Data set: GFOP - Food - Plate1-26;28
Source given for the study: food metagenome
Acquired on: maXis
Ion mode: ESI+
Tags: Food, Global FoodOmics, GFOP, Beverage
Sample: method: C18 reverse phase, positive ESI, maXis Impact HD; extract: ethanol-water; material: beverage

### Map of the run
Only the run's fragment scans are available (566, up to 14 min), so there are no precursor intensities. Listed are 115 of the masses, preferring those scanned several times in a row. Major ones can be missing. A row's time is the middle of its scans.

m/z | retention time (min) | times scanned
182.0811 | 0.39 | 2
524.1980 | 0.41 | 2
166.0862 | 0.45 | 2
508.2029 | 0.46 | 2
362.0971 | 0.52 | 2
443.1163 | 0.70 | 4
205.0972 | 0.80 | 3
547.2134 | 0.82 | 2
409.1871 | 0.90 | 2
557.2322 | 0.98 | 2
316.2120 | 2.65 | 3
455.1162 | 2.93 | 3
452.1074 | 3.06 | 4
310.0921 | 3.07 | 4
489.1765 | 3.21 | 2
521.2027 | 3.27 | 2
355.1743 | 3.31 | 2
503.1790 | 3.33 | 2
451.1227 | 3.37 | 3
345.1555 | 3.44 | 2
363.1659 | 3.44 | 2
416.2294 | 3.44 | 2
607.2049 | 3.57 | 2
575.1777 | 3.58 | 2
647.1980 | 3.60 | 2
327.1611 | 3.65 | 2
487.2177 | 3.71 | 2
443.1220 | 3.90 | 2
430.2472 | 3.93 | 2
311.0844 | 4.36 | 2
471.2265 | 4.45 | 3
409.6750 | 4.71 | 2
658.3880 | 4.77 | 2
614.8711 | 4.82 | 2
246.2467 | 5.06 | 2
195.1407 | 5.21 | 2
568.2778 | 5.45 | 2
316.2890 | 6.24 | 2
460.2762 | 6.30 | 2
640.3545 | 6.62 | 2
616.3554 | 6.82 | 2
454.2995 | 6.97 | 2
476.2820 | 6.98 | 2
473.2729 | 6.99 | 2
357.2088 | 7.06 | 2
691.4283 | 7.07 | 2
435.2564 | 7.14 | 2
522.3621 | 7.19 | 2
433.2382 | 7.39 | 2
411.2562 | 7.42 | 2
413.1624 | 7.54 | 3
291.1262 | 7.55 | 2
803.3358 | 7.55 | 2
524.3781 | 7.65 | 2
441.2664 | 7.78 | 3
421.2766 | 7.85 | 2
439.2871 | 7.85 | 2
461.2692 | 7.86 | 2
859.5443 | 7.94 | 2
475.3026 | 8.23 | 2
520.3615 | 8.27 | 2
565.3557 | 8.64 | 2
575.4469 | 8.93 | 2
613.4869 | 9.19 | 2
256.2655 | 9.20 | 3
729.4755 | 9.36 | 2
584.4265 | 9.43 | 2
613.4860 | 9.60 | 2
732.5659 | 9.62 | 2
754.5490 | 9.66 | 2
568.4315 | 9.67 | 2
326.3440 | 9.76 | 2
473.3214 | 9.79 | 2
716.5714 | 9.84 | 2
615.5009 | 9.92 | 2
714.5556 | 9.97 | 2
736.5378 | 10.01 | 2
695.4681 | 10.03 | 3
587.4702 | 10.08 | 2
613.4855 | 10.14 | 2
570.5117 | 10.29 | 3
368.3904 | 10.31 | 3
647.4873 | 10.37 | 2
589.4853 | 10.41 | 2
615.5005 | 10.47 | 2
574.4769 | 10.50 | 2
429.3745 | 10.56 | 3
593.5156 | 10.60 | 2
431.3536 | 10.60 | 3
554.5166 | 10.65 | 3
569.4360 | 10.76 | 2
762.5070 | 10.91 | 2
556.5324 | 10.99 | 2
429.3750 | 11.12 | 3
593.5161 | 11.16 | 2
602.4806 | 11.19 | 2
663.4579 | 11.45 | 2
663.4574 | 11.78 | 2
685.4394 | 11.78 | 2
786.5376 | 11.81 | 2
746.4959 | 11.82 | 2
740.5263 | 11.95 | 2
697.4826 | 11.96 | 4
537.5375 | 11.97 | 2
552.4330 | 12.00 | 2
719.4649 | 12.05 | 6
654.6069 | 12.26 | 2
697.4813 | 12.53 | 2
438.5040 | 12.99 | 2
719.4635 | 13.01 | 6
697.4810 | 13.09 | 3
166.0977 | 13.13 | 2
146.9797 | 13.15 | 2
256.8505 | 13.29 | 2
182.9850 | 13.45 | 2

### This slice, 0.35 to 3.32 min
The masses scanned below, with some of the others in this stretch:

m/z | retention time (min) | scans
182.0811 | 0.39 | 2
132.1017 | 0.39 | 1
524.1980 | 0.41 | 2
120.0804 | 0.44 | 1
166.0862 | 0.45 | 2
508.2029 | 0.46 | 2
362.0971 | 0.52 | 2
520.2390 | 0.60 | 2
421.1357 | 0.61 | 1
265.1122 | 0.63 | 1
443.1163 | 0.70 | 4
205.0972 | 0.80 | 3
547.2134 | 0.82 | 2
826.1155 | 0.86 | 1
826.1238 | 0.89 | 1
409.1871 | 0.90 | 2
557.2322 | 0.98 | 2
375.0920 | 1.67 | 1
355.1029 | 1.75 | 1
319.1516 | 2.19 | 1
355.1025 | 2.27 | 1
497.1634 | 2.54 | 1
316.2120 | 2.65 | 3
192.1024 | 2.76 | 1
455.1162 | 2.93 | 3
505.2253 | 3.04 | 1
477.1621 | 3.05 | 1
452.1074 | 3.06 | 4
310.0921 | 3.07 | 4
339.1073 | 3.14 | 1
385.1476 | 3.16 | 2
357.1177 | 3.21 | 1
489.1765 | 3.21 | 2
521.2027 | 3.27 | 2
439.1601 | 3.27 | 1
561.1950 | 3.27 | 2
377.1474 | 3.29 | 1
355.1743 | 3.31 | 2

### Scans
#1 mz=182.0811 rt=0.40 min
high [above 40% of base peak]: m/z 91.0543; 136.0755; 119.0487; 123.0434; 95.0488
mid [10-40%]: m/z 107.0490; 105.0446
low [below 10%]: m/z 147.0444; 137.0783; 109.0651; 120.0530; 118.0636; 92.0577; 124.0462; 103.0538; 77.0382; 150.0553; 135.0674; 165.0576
Neutral formula C9H11NO3 ([M+H]+); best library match Tyrosine, SMILES NC(Cc1ccc(O)cc1)C(=O)O.
Peaks:
- m/z 147.0444 C9H7O2+
- m/z 136.0755 C8H10NO+ tyrosine immonium
- m/z 123.0434 C7H7O2+
- m/z 119.0487 C8H7O+
- m/z 109.0651 C7H9O+
- m/z 107.0490 C7H7O+ hydroxybenzyl
- m/z 103.0538 C8H7+
- m/z 95.0488 C6H7O+
- m/z 91.0543 C7H7+ benzyl/tropylium
- m/z 77.0382 C6H5+ phenyl

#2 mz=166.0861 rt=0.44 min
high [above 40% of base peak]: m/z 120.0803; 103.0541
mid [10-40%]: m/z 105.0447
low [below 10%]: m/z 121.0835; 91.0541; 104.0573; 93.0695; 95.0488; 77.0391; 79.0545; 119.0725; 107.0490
C9H11NO2, seen as [M+H]+. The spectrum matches Phenylalanine, NC(Cc1ccccc1)C(=O)O (MSI level 2). Isomers are not excluded. (Carboxylic acids and derivatives).
Peaks:
- m/z 120.0803 C8H10N+ phenylalanine immonium
- m/z 103.0541 C8H7+
- m/z 95.0488 C6H7O+
- m/z 93.0695 C7H9+
- m/z 91.0541 C7H7+ benzyl/tropylium
- m/z 79.0545 C6H7+

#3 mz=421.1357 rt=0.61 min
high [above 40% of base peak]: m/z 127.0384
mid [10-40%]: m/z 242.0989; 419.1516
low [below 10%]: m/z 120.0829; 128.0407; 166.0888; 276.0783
Tentatively Cc1occc(=O)c1OC1OC(COC2OCC(O)(CO)C2O)C(O)C(O)C1O or a related isomer (C17H24O12, [M+H]+).
Possible structures for C17H24O12 [M+H]+ (probability):
- Cc1occc(=O)c1OC1OC(COC2OCC(O)(CO)C2O)C(O)C(O)C1O 0.12
- something else 0.88
Peaks:
- m/z 127.0384 C6H7O3+

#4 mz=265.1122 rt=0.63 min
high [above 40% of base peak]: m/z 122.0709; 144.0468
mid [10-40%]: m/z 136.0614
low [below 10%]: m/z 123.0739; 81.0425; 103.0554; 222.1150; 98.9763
Ion formula C12H17N4OS+; adduct and structure open. Likely class: Diazines.
Peaks:
- m/z 144.0468 C6H10NOS+
- m/z 122.0709 C6H8N3+

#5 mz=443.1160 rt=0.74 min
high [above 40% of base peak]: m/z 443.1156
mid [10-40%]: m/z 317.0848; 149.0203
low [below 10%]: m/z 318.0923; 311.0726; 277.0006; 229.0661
C17H24O12, [M+Na]+, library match (level 2). SMILES Cc1occc(=O)c1OC1OC(COC2OCC(O)(CO)C2O)C(O)C(O)C1O Regioisomers cannot be ruled out by MS2. Belongs to Organic oxygen compounds / Organooxygen compounds.
Peaks:
- m/z 443.1156 precursor
- m/z 311.0726 C12H16NaO8+
- m/z 229.0661 C17H9O+
- m/z 149.0203 C6H6NaO3+

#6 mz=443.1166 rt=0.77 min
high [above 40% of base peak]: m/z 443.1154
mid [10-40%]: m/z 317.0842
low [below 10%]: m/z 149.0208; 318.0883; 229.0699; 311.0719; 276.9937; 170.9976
C17H24O12, [M+Na]+, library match (level 2). SMILES O(CC1OC(Oc2c(C)occc2=O)C(O)C(O)C1O)C1OCC(O)(CO)C1O Stereochemistry is not determined.
Peaks:
- m/z 443.1154 precursor
- m/z 311.0719 C12H16NaO8+
- m/z 229.0699 C10H13O6+
- m/z 149.0208 C6H6NaO3+

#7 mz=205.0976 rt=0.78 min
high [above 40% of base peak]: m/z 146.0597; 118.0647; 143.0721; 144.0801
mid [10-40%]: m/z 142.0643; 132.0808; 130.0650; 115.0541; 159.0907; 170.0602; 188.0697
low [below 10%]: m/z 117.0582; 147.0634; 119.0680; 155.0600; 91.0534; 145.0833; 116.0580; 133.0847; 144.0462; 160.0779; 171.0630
[M+H]+ of Tryptophan (C11H12N2O2); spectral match. NC(Cc1c[nH]c2ccccc12)C(=O)O. (Organoheterocyclic compounds > Indoles and derivatives).
Peaks:
- m/z 188.0697 C11H10NO2+
- m/z 170.0602 C11H8NO+
- m/z 159.0907 C10H11N2+ tryptophan immonium
- m/z 146.0597 C9H8NO+
- m/z 144.0801 C10H10N+
- m/z 143.0721 C10H9N+•
- m/z 142.0643 C10H8N+
- m/z 132.0808 C9H10N+
- m/z 130.0650 C9H8N+ indolylmethyl (quinolinium)
- m/z 118.0647 C8H8N+
- m/z 115.0541 C9H7+
- m/z 91.0534 C7H7+

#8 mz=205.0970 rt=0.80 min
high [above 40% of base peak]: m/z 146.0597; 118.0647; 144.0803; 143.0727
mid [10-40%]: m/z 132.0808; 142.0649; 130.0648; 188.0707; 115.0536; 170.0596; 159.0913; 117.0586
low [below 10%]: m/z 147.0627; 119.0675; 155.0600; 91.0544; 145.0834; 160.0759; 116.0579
Putatively Tryptophan (C11H12N2O2, [M+H]+): NC(Cc1c[nH]c2ccccc12)C(=O)O Isomers are not excluded.
Peaks:
- m/z 188.0707 C11H10NO2+
- m/z 170.0596 C11H8NO+
- m/z 159.0913 C10H11N2+ tryptophan immonium
- m/z 146.0597 C9H8NO+
- m/z 144.0803 C10H10N+
- m/z 143.0727 C10H9N+•
- m/z 142.0649 C10H8N+
- m/z 132.0808 C9H10N+
- m/z 130.0648 C9H8N+ indolylmethyl (quinolinium)
- m/z 118.0647 C8H8N+
- m/z 115.0536 C9H7+
- m/z 91.0544 C7H7+

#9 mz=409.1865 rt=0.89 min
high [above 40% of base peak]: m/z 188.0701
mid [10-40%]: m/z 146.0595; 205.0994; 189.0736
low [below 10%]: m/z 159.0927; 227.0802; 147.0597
Ion formula C22H25N4O4+; adduct and structure open. Likely class: Indoles and derivatives.
Peaks:
- m/z 227.0802 C13H11N2O2+
- m/z 188.0701 C11H10NO2+
- m/z 159.0927 C10H11N2+
- m/z 146.0595 C9H8NO+

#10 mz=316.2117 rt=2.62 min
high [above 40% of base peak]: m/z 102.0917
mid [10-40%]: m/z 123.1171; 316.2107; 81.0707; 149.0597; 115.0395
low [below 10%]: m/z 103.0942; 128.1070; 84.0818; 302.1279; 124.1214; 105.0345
Ion C16H30NO5+, likely [M+H]+ of C16H29NO5; structure open. Likely class: Fatty Acyls.
Possible structures for C16H29NO5 [M+H]+ (probability):
- COC(=O)CCC(=O)OCCN1C(C)(C)CC(O)CC1(C)C 0.11
- CC1(C)CC(OC(=O)CCCC(=O)O)CC(C)(C)N1CCO (in silico) 0.03
- COC(=O)CCC(=O)OC1CC(C)(C)N(CCO)C(C)(C)C1 (in silico) 0.03
- something else 0.83
Peaks:
- m/z 316.2107 precursor
- m/z 149.0597 C9H9O2+
- m/z 128.1070 C7H14NO+
- m/z 123.1171 C9H15+
- m/z 115.0395 C5H7O3+
- m/z 105.0345 C7H5O+
- m/z 102.0917 C5H12NO+
- m/z 84.0818 C5H10N+
- m/z 81.0707 C6H9+

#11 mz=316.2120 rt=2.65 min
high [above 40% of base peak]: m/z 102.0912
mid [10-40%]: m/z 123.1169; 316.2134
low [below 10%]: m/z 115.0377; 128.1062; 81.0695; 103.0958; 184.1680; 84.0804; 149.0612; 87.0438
Ion C16H30NO5+, likely [M+H]+ of C16H29NO5; structure open. Likely class: Fatty Acyls.
Possible structures for C16H29NO5 [M+H]+ (probability):
- COC(=O)CCC(=O)OCCN1C(C)(C)CC(O)CC1(C)C 0.11
- CC1(C)CC(OC(=O)CCCC(=O)O)CC(C)(C)N1CCO (in silico) 0.03
- COC(=O)CCC(=O)OC1CC(C)(C)N(CCO)C(C)(C)C1 (in silico) 0.03
- something else 0.83
Peaks:
- m/z 316.2134 precursor
- m/z 128.1062 C7H14NO+
- m/z 123.1169 C9H15+
- m/z 102.0912 C5H12NO+
- m/z 84.0804 C5H10N+
- m/z 81.0695 C6H9+

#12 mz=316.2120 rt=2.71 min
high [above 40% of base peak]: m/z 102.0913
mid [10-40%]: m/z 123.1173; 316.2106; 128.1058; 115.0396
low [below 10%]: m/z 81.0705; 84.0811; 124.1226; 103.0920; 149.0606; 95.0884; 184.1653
Ion C16H30NO5+, likely [M+H]+ of C16H29NO5; structure open.
Possible structures for C16H29NO5 [M+H]+ (probability):
- COC(=O)CCC(=O)OCCN1C(C)(C)CC(O)CC1(C)C 0.11
- CC1(C)CC(OC(=O)CCCC(=O)O)CC(C)(C)N1CCO (in silico) 0.03
- COC(=O)CCC(=O)OC1CC(C)(C)N(CCO)C(C)(C)C1 (in silico) 0.03
- something else 0.83
Peaks:
- m/z 316.2106 precursor
- m/z 128.1058 C7H14NO+
- m/z 123.1173 C9H15+
- m/z 115.0396 C5H7O3+
- m/z 102.0913 C5H12NO+
- m/z 84.0811 C5H10N+
- m/z 81.0705 C6H9+

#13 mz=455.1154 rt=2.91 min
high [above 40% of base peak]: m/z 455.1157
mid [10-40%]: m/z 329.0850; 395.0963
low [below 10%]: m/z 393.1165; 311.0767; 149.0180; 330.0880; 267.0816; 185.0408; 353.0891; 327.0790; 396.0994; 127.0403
Putatively Licoagroside B (C18H24O12, [M+Na]+): Cc1occc(=O)c1OC1OC(COC(=O)CC(C)(O)CC(=O)O)C(O)C(O)C1O A positional isomer or stereoisomer could give the same spectrum.
Peaks:
- m/z 455.1157 precursor
- m/z 393.1165 C17H22NaO9+
- m/z 353.0891 C16H17O9+
- m/z 311.0767 C14H15O8+
- m/z 185.0408 C6H10NaO5+

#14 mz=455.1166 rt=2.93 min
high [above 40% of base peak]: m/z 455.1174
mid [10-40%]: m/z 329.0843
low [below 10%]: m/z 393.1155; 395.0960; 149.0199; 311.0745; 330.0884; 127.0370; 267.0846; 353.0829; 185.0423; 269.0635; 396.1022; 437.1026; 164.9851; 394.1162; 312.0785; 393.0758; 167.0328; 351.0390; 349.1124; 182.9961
[M+Na]+, C18H24O12, OC(C)(CC(=O)O)CC(=O)OCC1OC(Oc2c(C)occc2=O)C(O)C(O)C1O, Licoagroside B [level 2] A positional isomer or stereoisomer could give the same spectrum.
Peaks:
- m/z 455.1174 precursor
- m/z 393.1155 C17H22NaO9+
- m/z 353.0829 C14H18NaO9+
- m/z 185.0423 C6H10NaO5+
- m/z 149.0199 C6H6NaO3+
- m/z 127.0370 C4H8NaO3+

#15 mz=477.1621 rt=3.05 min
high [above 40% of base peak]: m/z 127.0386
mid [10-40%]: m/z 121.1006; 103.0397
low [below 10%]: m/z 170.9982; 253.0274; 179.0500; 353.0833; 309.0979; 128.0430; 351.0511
By mass alone: 121.1006 C9H13+, 103.0397 C4H7O3+.

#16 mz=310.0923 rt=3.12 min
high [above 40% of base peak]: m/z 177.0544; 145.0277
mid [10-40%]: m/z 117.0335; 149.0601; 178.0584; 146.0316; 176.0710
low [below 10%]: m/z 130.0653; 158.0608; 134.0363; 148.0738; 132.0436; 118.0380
[M+H]+ of C14H15NO7; best candidate, uncertain: Feruloylaspartic acid, COc1cc(C=CC(=O)NC(CC(=O)O)C(=O)O)ccc1O.
Possible structures for C14H15NO7 [M+H]+ (probability):
- Feruloylaspartic acid, COc1cc(C=CC(=O)NC(CC(=O)O)C(=O)O)ccc1O 0.67
- COc1cc(C=CC(=O)OCC=CCO[N+](=O)[O-])ccc1O 0.07
- something else 0.26
Peaks:
- m/z 177.0544 C10H9O3+
- m/z 176.0710 C10H10NO2+
- m/z 158.0608 C10H8NO+
- m/z 149.0601 C9H9O2+
- m/z 145.0277 C9H5O2+
- m/z 130.0653 C9H8N+
- m/z 117.0335 C8H5O+

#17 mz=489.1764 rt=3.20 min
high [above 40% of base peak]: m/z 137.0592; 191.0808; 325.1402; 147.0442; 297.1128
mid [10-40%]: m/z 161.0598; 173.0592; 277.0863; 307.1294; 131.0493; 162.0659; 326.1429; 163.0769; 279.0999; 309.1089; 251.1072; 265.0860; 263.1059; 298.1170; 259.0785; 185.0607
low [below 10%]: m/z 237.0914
Ion formula C25H29O10+; adduct and structure open.
Peaks:
- m/z 297.1128 C18H17O4+
- m/z 279.0999 C18H15O3+
- m/z 277.0863 C18H13O3+
- m/z 265.0860 C17H13O3+
- m/z 263.1059 C18H15O2+
- m/z 251.1072 C17H15O2+
- m/z 237.0914 C16H13O2+
- m/z 185.0607 C12H9O2+
- m/z 173.0592 C11H9O2+
- m/z 161.0598 C10H9O2+
- m/z 147.0442 C9H7O2+
- m/z 137.0592 C8H9O2+
- m/z 131.0493 C9H7O+

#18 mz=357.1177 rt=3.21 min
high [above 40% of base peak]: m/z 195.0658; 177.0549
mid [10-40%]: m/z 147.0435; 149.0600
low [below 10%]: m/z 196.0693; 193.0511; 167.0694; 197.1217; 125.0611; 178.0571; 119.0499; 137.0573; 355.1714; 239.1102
Formula C16H20O9, ion [M+H]+. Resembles Gentiopicroside (C=CC1C2=CCOC(=O)C2=COC1OC1OC(CO)C(O)C(O)C1O) but not peak for peak; possibly an isomer. Belongs to Organic oxygen compounds / Organooxygen compounds.
Peaks:
- m/z 195.0658 C10H11O4+
- m/z 177.0549 C10H9O3+
- m/z 149.0600 C9H9O2+

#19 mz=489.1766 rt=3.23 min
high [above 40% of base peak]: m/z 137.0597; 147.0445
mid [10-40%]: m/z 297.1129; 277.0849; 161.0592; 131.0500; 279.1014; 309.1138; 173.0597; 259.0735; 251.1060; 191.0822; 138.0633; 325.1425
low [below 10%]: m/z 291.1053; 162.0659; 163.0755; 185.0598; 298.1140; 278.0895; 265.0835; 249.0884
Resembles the [M+H-H2O]+ spectrum of Dehydrodiconiferyl alcohol 4-O-beta-D-glucopyranoside (COc1cc(C2Oc3c(OC)cc(C=CCO)cc3C2CO)ccc1OC1OC(CO)C(O)C(O)C1O, m/z 503.1912); the precursor differs by -CH2. Ion formula C25H29O10+. Treat the relationship as a lead only.
Peaks:
- m/z 309.1138 C19H17O4+
- m/z 297.1129 C18H17O4+
- m/z 291.1053 C12H19O8+
- m/z 279.1014 C18H15O3+
- m/z 277.0849 C18H13O3+
- m/z 259.0735 C18H11O2+
- m/z 251.1060 C17H15O2+
- m/z 185.0598 C12H9O2+
- m/z 173.0597 C11H9O2+
- m/z 161.0592 C10H9O2+
- m/z 147.0445 C9H7O2+
- m/z 137.0597 C8H9O2+
- m/z 131.0500 C9H7O+

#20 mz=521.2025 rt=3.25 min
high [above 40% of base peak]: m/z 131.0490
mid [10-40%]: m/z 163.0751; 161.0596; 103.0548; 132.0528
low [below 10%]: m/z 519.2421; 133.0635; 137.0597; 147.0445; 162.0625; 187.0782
Ion formula C26H33O11+; adduct and structure open.
Peaks:
- m/z 163.0751 C10H11O2+
- m/z 161.0596 C10H9O2+
- m/z 137.0597 C8H9O2+
- m/z 133.0635 C9H9O+
- m/z 131.0490 C9H7O+
- m/z 103.0548 C8H7+

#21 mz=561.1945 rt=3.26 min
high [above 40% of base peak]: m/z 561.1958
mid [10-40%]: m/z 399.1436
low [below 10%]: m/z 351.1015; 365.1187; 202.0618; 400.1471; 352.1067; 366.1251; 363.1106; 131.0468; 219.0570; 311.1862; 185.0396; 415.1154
Ion C26H34NaO12+, likely [M+Na]+ of C26H34O12; structure open. Likely class: Lignan glycosides.
Possible structures for C26H34O12 [M+Na]+ (probability):
- Citrusin A, COc1cc(C=CCO)ccc1OC(CO)C(O)c1ccc(OC2OC(CO)C(O)C(O)C2O)c(OC)c1 0.45
- COc1cc(C(O)C(COC2OC(CO)C(O)C(O)C2O)Oc2ccc(C=CCO)cc2OC)ccc1O 0.04
- COc1ccc(C=CCO)cc1OC(CO)C(O)c1ccc(OC2OC(CO)C(O)C(O)C2O)c(OC)c1 0.03
- something else 0.48
Peaks:
- m/z 561.1958 precursor
- m/z 365.1187 C16H22NaO8+
- m/z 311.1862 C17H27O5+
- m/z 202.0618 C12H10O3+•
- m/z 131.0468 C7H8NaO+

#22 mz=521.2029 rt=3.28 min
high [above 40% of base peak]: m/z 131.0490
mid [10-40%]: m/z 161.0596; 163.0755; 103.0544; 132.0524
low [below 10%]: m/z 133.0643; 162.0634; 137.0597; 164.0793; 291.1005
Elutes with scan 21, and the two masses fit one molecule, C26H34O12, as [M+Na]+ there and [M+H-H2O]+ here. The ion is then C26H33O11+.
Peaks:
- m/z 163.0755 C10H11O2+
- m/z 161.0596 C10H9O2+
- m/z 133.0643 C9H9O+
- m/z 131.0490 C9H7O+
- m/z 103.0544 C8H7+

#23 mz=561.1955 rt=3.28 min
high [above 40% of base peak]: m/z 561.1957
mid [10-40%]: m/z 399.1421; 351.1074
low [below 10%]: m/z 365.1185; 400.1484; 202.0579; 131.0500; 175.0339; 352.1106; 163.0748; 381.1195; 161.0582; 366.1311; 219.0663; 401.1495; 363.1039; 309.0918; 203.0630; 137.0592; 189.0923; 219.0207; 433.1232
Ion C26H34NaO12+, likely [M+Na]+ of C26H34O12; structure open. Likely class: Lignan glycosides.
Possible structures for C26H34O12 [M+Na]+ (probability):
- Citrusin A, COc1cc(C=CCO)ccc1OC(CO)C(O)c1ccc(OC2OC(CO)C(O)C(O)C2O)c(OC)c1 0.45
- COc1cc(C(O)C(COC2OC(CO)C(O)C(O)C2O)Oc2ccc(C=CCO)cc2OC)ccc1O 0.04
- COc1ccc(C=CCO)cc1OC(CO)C(O)c1ccc(OC2OC(CO)C(O)C(O)C2O)c(OC)c1 0.03
- something else 0.48
Peaks:
- m/z 561.1957 precursor
- m/z 399.1421 C20H24NaO7+
- m/z 381.1195 C18H21O9+
- m/z 365.1185 C16H22NaO8+
- m/z 363.1039 C16H20NaO8+
- m/z 351.1074 C17H19O8+
- m/z 219.0663 C12H11O4+
- m/z 163.0748 C10H11O2+
- m/z 161.0582 C8H10NaO2+
- m/z 131.0500 C9H7O+

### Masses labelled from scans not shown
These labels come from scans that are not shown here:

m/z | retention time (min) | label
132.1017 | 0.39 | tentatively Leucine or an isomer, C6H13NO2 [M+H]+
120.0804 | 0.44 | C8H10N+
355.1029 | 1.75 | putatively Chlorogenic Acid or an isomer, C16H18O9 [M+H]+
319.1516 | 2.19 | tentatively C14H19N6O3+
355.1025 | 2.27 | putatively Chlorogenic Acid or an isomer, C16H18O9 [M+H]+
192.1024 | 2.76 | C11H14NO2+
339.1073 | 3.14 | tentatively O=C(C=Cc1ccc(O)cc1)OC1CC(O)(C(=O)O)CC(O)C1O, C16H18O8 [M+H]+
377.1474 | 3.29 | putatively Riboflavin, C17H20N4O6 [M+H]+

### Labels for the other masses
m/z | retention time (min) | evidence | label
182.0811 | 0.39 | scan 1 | putatively Tyrosine, C9H11NO3 [M+H]+
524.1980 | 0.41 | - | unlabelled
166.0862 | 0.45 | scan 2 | putatively Phenylalanine, C9H11NO2 [M+H]+
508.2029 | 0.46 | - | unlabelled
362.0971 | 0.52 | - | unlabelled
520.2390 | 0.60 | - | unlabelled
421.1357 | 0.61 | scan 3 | tentatively Cc1occc(=O)c1OC1OC(COC2OCC(O)(CO)C2O)C(O)C(O)C1O or an isomer, C17H24O12 [M+H]+
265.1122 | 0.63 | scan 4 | C12H17N4OS+
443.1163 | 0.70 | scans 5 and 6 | putatively Cc1occc(=O)c1OC1OC(COC2OCC(O)(CO)C2O)C(O)C(O)C1O or an isomer, C17H24O12 [M+Na]+
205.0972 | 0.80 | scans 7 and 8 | putatively Tryptophan, C11H12N2O2 [M+H]+
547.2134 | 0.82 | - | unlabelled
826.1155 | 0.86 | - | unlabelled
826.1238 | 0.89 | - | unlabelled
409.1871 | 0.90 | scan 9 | C22H25N4O4+
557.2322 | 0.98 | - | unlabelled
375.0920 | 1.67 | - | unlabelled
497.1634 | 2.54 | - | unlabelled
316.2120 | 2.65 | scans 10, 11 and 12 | probably C16H29NO5 [M+H]+
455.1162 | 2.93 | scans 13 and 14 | putatively Licoagroside B or an isomer, C18H24O12 [M+Na]+
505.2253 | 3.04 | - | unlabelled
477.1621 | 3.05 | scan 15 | unlabelled
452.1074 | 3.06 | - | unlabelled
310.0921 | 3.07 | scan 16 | tentatively Feruloylaspartic acid, C14H15NO7 [M+H]+
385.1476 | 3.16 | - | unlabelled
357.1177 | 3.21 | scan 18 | tentatively Gentiopicroside or an isomer, C16H20O9 [M+H]+
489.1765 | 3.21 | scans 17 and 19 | C25H29O10+
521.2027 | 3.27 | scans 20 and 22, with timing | probably [M+H-H2O]+ of the molecule that gives 561.1950 (C26H34O12)
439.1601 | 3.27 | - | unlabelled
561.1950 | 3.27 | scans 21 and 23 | probably C26H34O12 [M+Na]+
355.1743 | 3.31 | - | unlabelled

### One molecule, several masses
- At 3.27 min, 2 masses probably come from one molecule, C26H34O12: 561.1950 [M+Na]+ and 521.2027 [M+H-H2O]+.